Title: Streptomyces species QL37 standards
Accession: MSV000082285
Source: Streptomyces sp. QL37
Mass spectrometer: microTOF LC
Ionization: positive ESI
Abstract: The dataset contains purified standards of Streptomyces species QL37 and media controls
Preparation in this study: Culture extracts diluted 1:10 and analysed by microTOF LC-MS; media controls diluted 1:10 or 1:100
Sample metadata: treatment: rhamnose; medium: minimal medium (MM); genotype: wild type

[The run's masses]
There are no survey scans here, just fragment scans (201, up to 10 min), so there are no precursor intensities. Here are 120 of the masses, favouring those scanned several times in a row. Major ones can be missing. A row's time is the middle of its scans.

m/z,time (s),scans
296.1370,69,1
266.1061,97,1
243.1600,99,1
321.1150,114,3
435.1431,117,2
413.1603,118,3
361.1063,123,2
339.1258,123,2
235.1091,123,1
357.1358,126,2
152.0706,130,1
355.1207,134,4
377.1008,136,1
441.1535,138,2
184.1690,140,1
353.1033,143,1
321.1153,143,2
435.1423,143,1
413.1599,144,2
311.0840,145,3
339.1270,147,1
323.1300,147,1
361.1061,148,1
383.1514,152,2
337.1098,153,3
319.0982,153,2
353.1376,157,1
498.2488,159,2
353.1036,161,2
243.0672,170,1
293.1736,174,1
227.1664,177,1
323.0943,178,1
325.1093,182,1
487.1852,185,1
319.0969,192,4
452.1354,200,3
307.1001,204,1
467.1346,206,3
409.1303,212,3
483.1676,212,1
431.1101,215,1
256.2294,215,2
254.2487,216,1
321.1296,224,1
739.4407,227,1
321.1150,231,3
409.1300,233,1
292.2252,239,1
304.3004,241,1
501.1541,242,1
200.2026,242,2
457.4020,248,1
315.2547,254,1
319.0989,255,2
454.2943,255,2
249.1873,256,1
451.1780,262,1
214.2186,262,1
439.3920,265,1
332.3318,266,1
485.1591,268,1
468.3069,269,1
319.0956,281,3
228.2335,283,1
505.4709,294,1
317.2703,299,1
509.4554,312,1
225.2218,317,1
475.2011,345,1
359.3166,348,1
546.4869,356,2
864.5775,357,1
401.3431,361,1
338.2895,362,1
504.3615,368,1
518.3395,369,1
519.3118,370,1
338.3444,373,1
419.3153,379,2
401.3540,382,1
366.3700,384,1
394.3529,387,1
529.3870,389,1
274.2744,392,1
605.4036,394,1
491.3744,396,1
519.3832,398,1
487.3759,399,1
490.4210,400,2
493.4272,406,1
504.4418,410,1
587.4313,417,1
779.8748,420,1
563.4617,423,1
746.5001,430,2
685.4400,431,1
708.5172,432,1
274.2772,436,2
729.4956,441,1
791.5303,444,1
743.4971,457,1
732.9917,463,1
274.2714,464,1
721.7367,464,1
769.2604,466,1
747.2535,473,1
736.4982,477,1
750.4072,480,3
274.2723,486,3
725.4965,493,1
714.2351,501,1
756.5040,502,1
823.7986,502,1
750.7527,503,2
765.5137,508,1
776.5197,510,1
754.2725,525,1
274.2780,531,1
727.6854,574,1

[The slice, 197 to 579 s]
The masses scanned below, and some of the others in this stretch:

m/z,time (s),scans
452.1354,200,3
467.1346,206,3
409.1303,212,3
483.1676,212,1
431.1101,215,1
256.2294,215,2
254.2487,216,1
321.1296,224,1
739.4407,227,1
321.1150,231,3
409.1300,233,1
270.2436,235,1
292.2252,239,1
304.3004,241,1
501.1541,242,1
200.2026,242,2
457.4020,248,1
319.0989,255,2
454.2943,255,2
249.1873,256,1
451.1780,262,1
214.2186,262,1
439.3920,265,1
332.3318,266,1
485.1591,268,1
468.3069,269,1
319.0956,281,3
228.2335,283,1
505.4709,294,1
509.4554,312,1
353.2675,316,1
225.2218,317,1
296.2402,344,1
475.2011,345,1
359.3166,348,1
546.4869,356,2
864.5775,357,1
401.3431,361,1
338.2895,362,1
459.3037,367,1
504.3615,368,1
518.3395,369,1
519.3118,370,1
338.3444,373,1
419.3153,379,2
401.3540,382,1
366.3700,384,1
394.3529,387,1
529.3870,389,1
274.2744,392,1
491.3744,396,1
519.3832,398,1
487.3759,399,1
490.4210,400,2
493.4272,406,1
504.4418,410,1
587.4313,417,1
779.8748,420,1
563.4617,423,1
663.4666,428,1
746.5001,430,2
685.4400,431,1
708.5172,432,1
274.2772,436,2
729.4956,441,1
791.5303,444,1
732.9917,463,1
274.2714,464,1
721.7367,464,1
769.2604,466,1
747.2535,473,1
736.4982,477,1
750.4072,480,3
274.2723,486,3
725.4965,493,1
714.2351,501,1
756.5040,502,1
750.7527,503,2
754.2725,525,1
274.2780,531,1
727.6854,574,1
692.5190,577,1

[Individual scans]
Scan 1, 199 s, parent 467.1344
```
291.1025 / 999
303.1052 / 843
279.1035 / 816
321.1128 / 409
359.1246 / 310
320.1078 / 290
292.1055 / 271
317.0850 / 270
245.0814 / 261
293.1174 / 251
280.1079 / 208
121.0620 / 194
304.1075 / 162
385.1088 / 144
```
Tentative composition C25H23O9+.
Annotated peaks: 385.1088 C24H17O5+ | 359.1246 C23H19O4+ | 321.1128 C20H17O4+ | 317.0850 C13H17O9+ | 293.1174 C19H17O3+ | 291.1025 C19H15O3+ | 279.1035 C18H15O3+ | 245.0814 C14H13O4+

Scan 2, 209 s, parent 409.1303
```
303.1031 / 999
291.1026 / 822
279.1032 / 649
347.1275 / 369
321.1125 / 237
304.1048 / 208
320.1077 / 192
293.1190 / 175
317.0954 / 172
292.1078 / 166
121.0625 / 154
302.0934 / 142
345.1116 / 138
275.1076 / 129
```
Ion formula C23H21O7+; adduct and structure open.
Annotated peaks: 347.1275 C22H19O4+ (CH2O3 lost) | 345.1116 C22H17O4+ (CH2O2 + H2O lost) | 321.1125 C20H17O4+ (C3H4O3 lost) | 303.1031 C20H15O3+ | 293.1190 C19H17O3+ | 291.1026 C19H15O3+ | 279.1032 C18H15O3+ | 275.1076 C19H15O2+

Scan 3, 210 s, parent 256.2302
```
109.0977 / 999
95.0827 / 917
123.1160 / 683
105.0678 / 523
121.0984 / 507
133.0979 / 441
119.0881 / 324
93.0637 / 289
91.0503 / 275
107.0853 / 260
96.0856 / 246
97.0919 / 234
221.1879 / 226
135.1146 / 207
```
Tentative composition C15H30NO2+. A better scan would help confirm this. Some main peaks are unassigned, so the spectrum may be mixed.

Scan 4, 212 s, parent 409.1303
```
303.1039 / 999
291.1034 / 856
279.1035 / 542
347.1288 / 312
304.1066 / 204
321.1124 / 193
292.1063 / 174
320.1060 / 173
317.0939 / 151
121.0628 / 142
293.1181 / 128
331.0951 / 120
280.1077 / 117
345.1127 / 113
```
Ion formula C23H21O7+; adduct and structure open.
Annotated peaks: 347.1288 C22H19O4+ (CH2O3 lost) | 345.1127 C22H17O4+ (CH2O2 + H2O lost) | 331.0951 C21H15O4+ (C2H6O3 lost) | 321.1124 C20H17O4+ (C3H4O3 lost) | 303.1039 C20H15O3+ | 293.1181 C19H17O3+ | 291.1034 C19H15O3+ | 279.1035 C18H15O3+

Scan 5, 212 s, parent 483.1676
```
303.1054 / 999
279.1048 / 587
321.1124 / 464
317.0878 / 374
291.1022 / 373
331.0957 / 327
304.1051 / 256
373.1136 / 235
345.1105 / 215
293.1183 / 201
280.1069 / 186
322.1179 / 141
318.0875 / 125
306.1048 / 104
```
Losses from the precursor: C6H10O5 to 321.1124, C6H12O6 to 303.1054.

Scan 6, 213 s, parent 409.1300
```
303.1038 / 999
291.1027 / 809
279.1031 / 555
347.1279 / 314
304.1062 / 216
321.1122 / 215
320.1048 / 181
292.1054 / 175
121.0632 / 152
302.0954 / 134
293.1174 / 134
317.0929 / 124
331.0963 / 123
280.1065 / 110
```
Ion formula C23H21O7+; adduct and structure open.
Annotated peaks: 347.1279 C22H19O4+ (CH2O3 lost) | 331.0963 C21H15O4+ (C2H6O3 lost) | 321.1122 C20H17O4+ (C3H4O3 lost) | 303.1038 C20H15O3+ | 293.1174 C19H17O3+ | 291.1027 C19H15O3+ | 279.1031 C18H15O3+ | 121.0632 C8H9O+

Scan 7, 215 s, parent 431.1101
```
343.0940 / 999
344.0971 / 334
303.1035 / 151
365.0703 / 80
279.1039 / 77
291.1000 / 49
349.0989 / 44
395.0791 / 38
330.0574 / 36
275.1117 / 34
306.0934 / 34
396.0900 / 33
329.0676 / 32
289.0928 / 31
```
Tentative composition C23H20NaO7+. Another ion of the same compound would help confirm this.
Annotated peaks: 303.1035 C20H15O3+ | 279.1039 C18H15O3+

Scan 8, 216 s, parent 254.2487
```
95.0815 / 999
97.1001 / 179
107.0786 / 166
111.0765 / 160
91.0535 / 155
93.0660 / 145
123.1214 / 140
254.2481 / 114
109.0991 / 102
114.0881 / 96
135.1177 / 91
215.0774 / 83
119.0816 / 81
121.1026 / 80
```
Low-mass fragments fit 97.1001 C7H13+.

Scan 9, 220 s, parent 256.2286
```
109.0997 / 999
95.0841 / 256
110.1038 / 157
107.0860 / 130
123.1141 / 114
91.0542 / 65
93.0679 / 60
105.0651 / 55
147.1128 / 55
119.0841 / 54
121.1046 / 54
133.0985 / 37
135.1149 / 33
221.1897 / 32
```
Ion formula C15H30NO2+; adduct and structure open.
Annotated peaks: 119.0841 C9H11+ | 109.0997 C8H13+ | 107.0860 C8H11+ | 95.0841 C7H11+ | 93.0679 C7H9+ | 91.0542 C7H7+

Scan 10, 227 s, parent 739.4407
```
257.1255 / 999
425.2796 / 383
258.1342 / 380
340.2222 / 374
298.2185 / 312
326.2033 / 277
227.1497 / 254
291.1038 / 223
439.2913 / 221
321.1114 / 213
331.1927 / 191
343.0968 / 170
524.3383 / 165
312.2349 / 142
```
No confident match or formula.

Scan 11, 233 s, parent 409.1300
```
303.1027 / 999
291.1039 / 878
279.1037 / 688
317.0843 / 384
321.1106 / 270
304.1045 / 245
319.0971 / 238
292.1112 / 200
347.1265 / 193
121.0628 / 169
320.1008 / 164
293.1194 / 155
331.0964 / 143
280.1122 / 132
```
Ion formula C23H21O7+; adduct and structure open.
Annotated peaks: 347.1265 C22H19O4+ (CH2O3 lost) | 331.0964 C21H15O4+ (C2H6O3 lost) | 321.1106 C20H17O4+ (C3H4O3 lost) | 319.0971 C20H15O4+ (C3H6O3 lost) | 317.0843 C20H13O4+ (C3H8O3 lost) | 303.1027 C20H15O3+ | 293.1194 C19H17O3+ | 291.1039 C19H15O3+ | 279.1037 C18H15O3+ | 121.0628 C8H9O+

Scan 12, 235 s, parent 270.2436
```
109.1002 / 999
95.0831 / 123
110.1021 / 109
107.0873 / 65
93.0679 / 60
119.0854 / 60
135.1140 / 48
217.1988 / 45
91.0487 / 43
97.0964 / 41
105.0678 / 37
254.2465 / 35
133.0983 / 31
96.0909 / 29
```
Ion formula C16H32NO2+; adduct and structure open.
Annotated peaks: 119.0854 C9H11+ | 109.1002 C8H13+ | 107.0873 C8H11+ | 93.0679 C7H9+

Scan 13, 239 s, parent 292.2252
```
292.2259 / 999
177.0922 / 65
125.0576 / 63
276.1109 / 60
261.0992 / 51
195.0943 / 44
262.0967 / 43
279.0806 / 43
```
Ion formula C16H31NNaO2+; adduct and structure open. Another ion of the same compound would help confirm this.

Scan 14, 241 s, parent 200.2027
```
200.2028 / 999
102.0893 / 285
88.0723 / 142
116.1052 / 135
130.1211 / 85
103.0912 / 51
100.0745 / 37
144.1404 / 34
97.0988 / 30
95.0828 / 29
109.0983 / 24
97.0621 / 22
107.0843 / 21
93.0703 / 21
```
Losses from the precursor: C4H8 to 144.1404.

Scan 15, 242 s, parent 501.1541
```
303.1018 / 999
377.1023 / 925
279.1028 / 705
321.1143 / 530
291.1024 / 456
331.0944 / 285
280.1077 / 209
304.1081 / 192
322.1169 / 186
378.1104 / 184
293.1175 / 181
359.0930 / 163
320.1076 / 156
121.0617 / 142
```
Ranked ion formulas (unconfirmed): C24H25N2O10+, score 0.33.

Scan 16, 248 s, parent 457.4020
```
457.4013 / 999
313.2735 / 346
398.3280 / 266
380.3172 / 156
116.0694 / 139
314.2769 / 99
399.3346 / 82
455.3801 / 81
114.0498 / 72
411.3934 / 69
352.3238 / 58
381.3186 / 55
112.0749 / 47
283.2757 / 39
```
Losses from the precursor: CH2O2 to 411.3934, C3H9N to 398.3280. Ranked ion formulas (unconfirmed): C26H53N2O4+, score 0.68. If right, neutral C26H52N2O4, [M+H]+. If C26H53N2O4+: fragments: 411.3934 C25H51N2O2+, 398.3280 C23H44NO4+, 380.3172 C23H42NO3+, 352.3238 C22H42NO2+, 313.2735 C19H37O3+, 283.2757 C17H35N2O+, 116.0694 C5H10NO2+, 112.0749 C6H10NO+.

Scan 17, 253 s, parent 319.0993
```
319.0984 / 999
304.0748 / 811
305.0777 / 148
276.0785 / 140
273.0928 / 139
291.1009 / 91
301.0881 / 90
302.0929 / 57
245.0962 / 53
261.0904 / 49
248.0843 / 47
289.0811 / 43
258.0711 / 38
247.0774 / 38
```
Ion formula C20H15O4+; adduct and structure open.
Annotated peaks: 319.0984 C20H15O4+ precursor | 301.0881 C20H13O3+ (H2O lost) | 291.1009 C19H15O3+ (CO lost) | 273.0928 C19H13O2+ (CH2O2 lost) | 261.0904 C18H13O2+ (C2H2O2 lost) | 247.0774 C17H11O2+ (C3H4O2 lost) | 245.0962 C18H13O+ (C2H2O3 lost)

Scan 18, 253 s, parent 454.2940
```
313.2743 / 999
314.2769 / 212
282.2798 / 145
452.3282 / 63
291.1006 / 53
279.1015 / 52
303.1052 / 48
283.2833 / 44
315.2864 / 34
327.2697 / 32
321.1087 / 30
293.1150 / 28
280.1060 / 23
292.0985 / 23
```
LPE 16:0, C21H44NO7P, [M+H]+; lysophosphatidylethanolamine by its class-specific fragments.
Annotated peaks: 313.2743 C19H37O3+ | 282.2798 C18H36NO+

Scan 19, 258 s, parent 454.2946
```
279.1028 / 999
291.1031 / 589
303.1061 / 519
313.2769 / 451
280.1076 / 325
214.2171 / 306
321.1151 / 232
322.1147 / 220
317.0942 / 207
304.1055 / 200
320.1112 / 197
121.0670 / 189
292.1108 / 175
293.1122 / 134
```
Lipid: LPE 16:0 (C21H44NO7P, [M+H]+). The spectrum gives chain length, not branching or attachment site.
Annotated peaks: 313.2769 C19H37O3+ | 214.2171 C13H28NO+

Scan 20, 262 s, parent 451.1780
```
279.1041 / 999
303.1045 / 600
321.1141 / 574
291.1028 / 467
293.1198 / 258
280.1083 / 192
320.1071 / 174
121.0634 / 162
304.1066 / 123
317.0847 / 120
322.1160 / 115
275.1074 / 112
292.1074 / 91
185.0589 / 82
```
C26H27O7+; most likely C26H26O7 as [M+H]+. No structure assigned.
Annotated peaks: 321.1141 C20H17O4+ | 303.1045 C20H15O3+ | 293.1198 C19H17O3+ | 291.1028 C19H15O3+ | 279.1041 C18H15O3+ | 275.1074 C19H15O2+ | 185.0589 C12H9O2+ | 121.0634 C8H9O+

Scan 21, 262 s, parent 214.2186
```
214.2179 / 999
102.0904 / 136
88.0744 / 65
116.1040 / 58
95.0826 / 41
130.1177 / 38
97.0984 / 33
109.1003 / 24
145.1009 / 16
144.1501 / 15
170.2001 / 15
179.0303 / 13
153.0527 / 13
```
C13H28NO+; most likely C13H27NO as [M+H]+. No structure assigned. Class: Fatty Acyls. A better scan would help confirm this.
Annotated peaks: 214.2179 C13H28NO+ precursor | 109.1003 C8H13+ | 102.0904 C5H12NO+ | 88.0744 C4H10NO+
Structure candidates for C13H27NO [M+H]+, most likely first: 0.10 N-methyldodecanamide, CCCCCCCCCCCC(=O)NC | 0.05 Tridecanamide, CCCCCCCCCCCCC(N)=O | 0.85 other

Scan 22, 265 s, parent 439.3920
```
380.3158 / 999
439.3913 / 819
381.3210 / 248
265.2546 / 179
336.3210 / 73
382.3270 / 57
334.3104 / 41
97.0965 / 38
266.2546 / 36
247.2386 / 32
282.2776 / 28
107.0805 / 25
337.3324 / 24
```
Tentative composition C26H51N2O3+. A better scan would help confirm this.
Annotated peaks: 439.3913 C26H51N2O3+ precursor | 380.3158 C23H42NO3+ (C3H9N lost) | 334.3104 C22H40NO+ | 265.2546 C18H33O+

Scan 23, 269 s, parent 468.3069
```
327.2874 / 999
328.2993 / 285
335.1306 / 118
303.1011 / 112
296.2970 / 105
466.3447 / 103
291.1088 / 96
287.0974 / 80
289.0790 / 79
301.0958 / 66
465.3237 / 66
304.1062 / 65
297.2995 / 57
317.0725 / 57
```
Tentative composition C22H47NO7P+.
Annotated peaks: 327.2874 C20H39O3+ | 296.2970 C19H38NO+

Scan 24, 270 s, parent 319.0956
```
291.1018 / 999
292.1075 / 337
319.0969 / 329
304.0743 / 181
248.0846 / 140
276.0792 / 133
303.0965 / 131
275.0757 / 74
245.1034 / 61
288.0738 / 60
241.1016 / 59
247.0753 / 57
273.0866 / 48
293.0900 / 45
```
Ion formula C20H15O4+; adduct and structure open.
Annotated peaks: 319.0969 C20H15O4+ precursor | 291.1018 C19H15O3+ (CO lost) | 247.0753 C17H11O2+ (C3H4O2 lost) | 241.1016 C19H13+ (CH2O4 lost)

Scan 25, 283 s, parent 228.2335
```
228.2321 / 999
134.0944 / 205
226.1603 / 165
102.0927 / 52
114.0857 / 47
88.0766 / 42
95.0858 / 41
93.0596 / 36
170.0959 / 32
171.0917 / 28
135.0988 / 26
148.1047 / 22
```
Ion formula C14H30NO+; adduct and structure open. A better scan would help confirm this.

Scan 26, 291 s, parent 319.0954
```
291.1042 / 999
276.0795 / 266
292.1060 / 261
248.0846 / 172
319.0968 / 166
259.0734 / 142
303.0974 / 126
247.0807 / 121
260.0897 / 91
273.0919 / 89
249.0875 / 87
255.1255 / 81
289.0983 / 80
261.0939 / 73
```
Tentative composition C20H15O4+. A better scan would help confirm this.
Annotated peaks: 319.0968 C20H15O4+ precursor | 291.1042 C19H15O3+ (CO lost) | 273.0919 C19H13O2+ (CH2O2 lost) | 261.0939 C18H13O2+ (C2H2O2 lost) | 259.0734 C18H11O2+ (C2H4O2 lost)

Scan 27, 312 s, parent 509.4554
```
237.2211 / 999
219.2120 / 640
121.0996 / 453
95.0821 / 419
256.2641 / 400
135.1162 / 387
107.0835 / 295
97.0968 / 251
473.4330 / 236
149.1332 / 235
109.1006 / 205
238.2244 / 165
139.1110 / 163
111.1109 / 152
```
Ion formula C32H61O4+; adduct and structure open. Class: Fatty Acyls.
Annotated peaks: 473.4330 C32H57O2+ (2 H2O lost) | 237.2211 C16H29O+ | 219.2120 C16H27+ | 149.1332 C11H17+ | 139.1110 C9H15O+ | 135.1162 C10H15+ | 121.0996 C9H13+ | 109.1006 C8H13+

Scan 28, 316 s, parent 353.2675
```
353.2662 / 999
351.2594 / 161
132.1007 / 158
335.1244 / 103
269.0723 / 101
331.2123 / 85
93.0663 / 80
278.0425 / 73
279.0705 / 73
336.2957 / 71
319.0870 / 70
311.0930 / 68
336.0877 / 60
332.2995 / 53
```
Tentative composition C19H38NaO4+. Another ion of the same compound would help confirm this.

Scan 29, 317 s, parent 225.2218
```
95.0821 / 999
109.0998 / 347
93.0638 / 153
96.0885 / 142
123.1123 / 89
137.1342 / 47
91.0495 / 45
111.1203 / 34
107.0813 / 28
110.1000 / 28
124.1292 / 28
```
Tentative composition C15H29O+. This spectrum alone may not be enough to confirm it. Some main peaks are unassigned, so the spectrum may be mixed.

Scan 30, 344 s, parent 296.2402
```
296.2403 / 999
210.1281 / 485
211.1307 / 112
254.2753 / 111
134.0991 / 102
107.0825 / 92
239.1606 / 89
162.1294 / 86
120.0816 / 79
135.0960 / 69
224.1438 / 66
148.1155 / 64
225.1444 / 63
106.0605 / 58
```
Ranked ion formulas (unconfirmed): C21H30N+, score 0.34.

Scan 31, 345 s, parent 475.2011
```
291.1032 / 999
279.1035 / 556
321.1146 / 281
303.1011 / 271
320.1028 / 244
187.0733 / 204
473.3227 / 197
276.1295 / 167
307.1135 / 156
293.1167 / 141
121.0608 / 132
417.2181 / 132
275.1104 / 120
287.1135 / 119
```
Tentative composition C27H33NaO4P+. Another ion of the same compound would help confirm this.

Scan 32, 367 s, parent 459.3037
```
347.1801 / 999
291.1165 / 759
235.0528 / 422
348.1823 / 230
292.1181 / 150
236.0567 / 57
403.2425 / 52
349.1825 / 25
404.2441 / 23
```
C28H44O3P+; most likely C28H43O3P as [M+H]+. No structure assigned. Class: Benzene and substituted derivatives.
Annotated peaks: 403.2425 C24H36O3P+ (C4H8 lost) | 347.1801 C20H28O3P+ | 291.1165 C16H20O3P+
Structure candidates for C28H43O3P [M+H]+, most likely first: 0.49 bis(2,4-ditert-butylphenyl) hydrogen phosphite, CC(C)(C)c1ccc(OP(O)Oc2ccc(C(C)(C)C)cc2C(C)(C)C)c(C(C)(C)C)c1 | 0.03 bis(3,5-ditert-butylphenyl) hydrogen phosphite, CC(C)(C)c1cc(OP(O)Oc2cc(C(C)(C)C)cc(C(C)(C)C)c2)cc(C(C)(C)C)c1 | 0.03 bis(3,4-ditert-butylphenyl) hydrogen phosphite, CC(C)(C)c1ccc(OP(O)Oc2ccc(C(C)(C)C)c(C(C)(C)C)c2)cc1C(C)(C)C | 0.45 other

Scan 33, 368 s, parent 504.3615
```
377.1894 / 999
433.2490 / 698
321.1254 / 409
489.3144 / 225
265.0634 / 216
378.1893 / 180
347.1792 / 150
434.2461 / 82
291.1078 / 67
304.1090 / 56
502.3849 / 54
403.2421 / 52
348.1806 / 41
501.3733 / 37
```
Tentative composition C30H51NO3P+. Some main peaks are unassigned, so the spectrum may be mixed.

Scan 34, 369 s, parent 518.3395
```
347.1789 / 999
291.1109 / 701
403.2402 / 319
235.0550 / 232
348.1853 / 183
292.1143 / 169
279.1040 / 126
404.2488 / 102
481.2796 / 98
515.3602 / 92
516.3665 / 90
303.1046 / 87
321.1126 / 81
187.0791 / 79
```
C30H49NO4P+; most likely C30H45O4P as [M+NH4]+. No structure assigned.
Annotated peaks: 403.2402 C24H36O3P+ | 347.1789 C20H28O3P+ | 291.1109 C16H20O3P+
Structure candidates for C30H45O4P [M+NH4]+, most likely first: 0.20 CC(=O)OP(Oc1ccc(C(C)(C)C)cc1C(C)(C)C)Oc1ccc(C(C)(C)C)cc1C(C)(C)C (in silico) | 0.80 other

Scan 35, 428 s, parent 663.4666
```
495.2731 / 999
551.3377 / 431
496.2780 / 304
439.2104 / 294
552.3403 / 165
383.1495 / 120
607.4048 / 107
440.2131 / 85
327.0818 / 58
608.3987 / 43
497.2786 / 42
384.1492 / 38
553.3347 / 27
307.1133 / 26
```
Losses from the precursor: C4H8 to 607.4048. Ranked ion formulas (unconfirmed): C35H68O9P+, score 0.11.

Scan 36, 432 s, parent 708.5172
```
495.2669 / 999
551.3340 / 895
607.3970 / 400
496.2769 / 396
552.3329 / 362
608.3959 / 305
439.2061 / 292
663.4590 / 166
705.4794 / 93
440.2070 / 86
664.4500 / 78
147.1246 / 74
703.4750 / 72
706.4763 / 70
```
Losses from the precursor: C2H7N to 663.4590. Low-mass fragments fit 147.1246 C5H15N4O+. Ranked ion formulas (unconfirmed): C37H75NO9P+, score 0.11.

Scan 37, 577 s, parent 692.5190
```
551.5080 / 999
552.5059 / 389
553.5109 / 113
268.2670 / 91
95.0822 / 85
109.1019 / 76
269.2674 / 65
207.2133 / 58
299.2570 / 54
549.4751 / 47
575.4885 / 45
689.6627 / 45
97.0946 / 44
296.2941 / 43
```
Ion formula C37H75NO8P+; adduct and structure open. Class: Glycerophospholipids.
Annotated peaks: 551.5080 C35H67O4+ | 299.2570 C18H35O3+ | 296.2941 C19H38NO+ | 109.1019 C8H13+

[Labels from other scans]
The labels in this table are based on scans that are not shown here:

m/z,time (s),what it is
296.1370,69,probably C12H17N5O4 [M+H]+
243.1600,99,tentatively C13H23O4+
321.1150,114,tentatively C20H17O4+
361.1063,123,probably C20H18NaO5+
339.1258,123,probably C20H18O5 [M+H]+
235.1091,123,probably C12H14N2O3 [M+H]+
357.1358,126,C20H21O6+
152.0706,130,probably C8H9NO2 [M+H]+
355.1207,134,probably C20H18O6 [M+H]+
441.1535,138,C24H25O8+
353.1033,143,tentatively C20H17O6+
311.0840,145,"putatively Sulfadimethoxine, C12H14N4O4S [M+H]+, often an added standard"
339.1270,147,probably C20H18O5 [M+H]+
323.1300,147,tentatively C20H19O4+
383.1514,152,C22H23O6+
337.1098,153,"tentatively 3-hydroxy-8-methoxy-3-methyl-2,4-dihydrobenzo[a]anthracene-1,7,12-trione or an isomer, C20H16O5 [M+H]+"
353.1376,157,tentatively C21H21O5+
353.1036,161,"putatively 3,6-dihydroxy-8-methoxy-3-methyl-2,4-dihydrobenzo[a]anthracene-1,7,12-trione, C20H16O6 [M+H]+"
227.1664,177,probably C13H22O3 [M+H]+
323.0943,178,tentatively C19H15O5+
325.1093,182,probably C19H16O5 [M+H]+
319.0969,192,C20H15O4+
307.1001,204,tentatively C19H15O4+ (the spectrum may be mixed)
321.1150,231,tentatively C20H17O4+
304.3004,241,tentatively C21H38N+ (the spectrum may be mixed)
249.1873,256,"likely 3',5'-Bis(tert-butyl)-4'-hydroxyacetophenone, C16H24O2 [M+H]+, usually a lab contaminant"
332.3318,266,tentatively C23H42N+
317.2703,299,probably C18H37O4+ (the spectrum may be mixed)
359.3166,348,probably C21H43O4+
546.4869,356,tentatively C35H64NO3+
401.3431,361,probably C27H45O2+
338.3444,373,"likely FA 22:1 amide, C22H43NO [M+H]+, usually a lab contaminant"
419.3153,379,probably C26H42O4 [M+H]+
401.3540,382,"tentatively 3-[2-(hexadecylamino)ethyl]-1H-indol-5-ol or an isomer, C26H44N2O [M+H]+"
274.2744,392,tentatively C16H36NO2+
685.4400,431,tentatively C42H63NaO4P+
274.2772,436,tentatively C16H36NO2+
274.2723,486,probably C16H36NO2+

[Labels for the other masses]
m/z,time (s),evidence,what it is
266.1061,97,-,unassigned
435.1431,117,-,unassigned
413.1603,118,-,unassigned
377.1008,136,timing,probably [M+Na]+ of the molecule that gives 355.1207 (C20H18O6)
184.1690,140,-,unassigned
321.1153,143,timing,probably [M+H-H2O]+ of the molecule that gives 339.1270 (C20H18O5)
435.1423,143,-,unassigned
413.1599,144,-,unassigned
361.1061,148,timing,probably [M+Na]+ of the molecule that gives 339.1270 (C20H18O5)
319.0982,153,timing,probably [M+H-H2O]+ of the molecule that gives 337.1098 (C20H16O5)
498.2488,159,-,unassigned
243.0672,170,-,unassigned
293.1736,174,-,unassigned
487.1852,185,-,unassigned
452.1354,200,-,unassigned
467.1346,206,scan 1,tentatively C25H23O9+
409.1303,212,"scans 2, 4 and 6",C23H21O7+
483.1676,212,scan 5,unassigned
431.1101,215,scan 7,tentatively C23H20NaO7+
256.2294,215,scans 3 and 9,tentatively C15H30NO2+ (the spectrum may be mixed)
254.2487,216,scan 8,unassigned
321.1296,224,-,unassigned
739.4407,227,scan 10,unassigned
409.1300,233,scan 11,C23H21O7+
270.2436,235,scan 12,C16H32NO2+
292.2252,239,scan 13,probably C16H31NNaO2+
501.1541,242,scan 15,unassigned
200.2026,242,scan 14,unassigned
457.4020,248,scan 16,unassigned
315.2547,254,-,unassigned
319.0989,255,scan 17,C20H15O4+
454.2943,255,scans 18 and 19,"LPE 16:0, C21H44NO7P [M+H]+"
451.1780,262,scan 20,probably C26H26O7 [M+H]+
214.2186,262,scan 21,probably C13H27NO [M+H]+
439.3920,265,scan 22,tentatively C26H51N2O3+
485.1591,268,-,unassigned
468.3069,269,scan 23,tentatively C22H47NO7P+
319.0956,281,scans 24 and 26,C20H15O4+
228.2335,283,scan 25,probably C14H30NO+
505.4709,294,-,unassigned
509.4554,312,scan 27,C32H61O4+
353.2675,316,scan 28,tentatively C19H38NaO4+
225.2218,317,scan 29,tentatively C15H29O+ (the spectrum may be mixed)
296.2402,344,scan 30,unassigned
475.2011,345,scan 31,tentatively C27H33NaO4P+
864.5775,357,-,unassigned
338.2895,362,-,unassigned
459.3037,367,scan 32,probably C28H43O3P [M+H]+
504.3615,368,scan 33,tentatively C30H51NO3P+ (the spectrum may be mixed)
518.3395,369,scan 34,probably C30H45O4P [M+NH4]+
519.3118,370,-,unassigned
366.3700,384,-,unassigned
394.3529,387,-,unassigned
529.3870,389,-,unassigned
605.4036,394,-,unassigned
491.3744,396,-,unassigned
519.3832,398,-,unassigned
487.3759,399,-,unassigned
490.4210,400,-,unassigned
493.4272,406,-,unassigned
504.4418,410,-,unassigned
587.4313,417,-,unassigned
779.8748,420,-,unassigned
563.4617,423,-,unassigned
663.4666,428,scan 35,unassigned
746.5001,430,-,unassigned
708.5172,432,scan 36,unassigned
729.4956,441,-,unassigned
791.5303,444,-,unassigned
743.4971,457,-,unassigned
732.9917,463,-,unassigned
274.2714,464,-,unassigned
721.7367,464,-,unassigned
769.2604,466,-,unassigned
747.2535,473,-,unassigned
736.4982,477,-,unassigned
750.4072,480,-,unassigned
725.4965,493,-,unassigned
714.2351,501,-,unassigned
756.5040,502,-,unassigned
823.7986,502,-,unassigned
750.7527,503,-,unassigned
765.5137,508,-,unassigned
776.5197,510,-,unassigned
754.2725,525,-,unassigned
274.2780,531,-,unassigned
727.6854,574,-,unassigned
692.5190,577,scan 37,C37H75NO8P+

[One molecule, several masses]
- At 134 s, 2 masses probably come from one molecule, C20H18O6: 355.1207 [M+H]+ and 377.1008 [M+Na]+.
- At 147 s, 3 masses probably come from one molecule, C20H18O5: 339.1270 [M+H]+, 361.1061 [M+Na]+ and 321.1153 [M+H-H2O]+.
- At 153 s, 2 masses probably come from one molecule, tentatively 3-hydroxy-8-methoxy-3-methyl-2,4-dihydrobenzo[a]anthracene-1,7,12-trione or an isomer (C20H16O5): 337.1098 [M+H]+ and 319.0982 [M+H-H2O]+.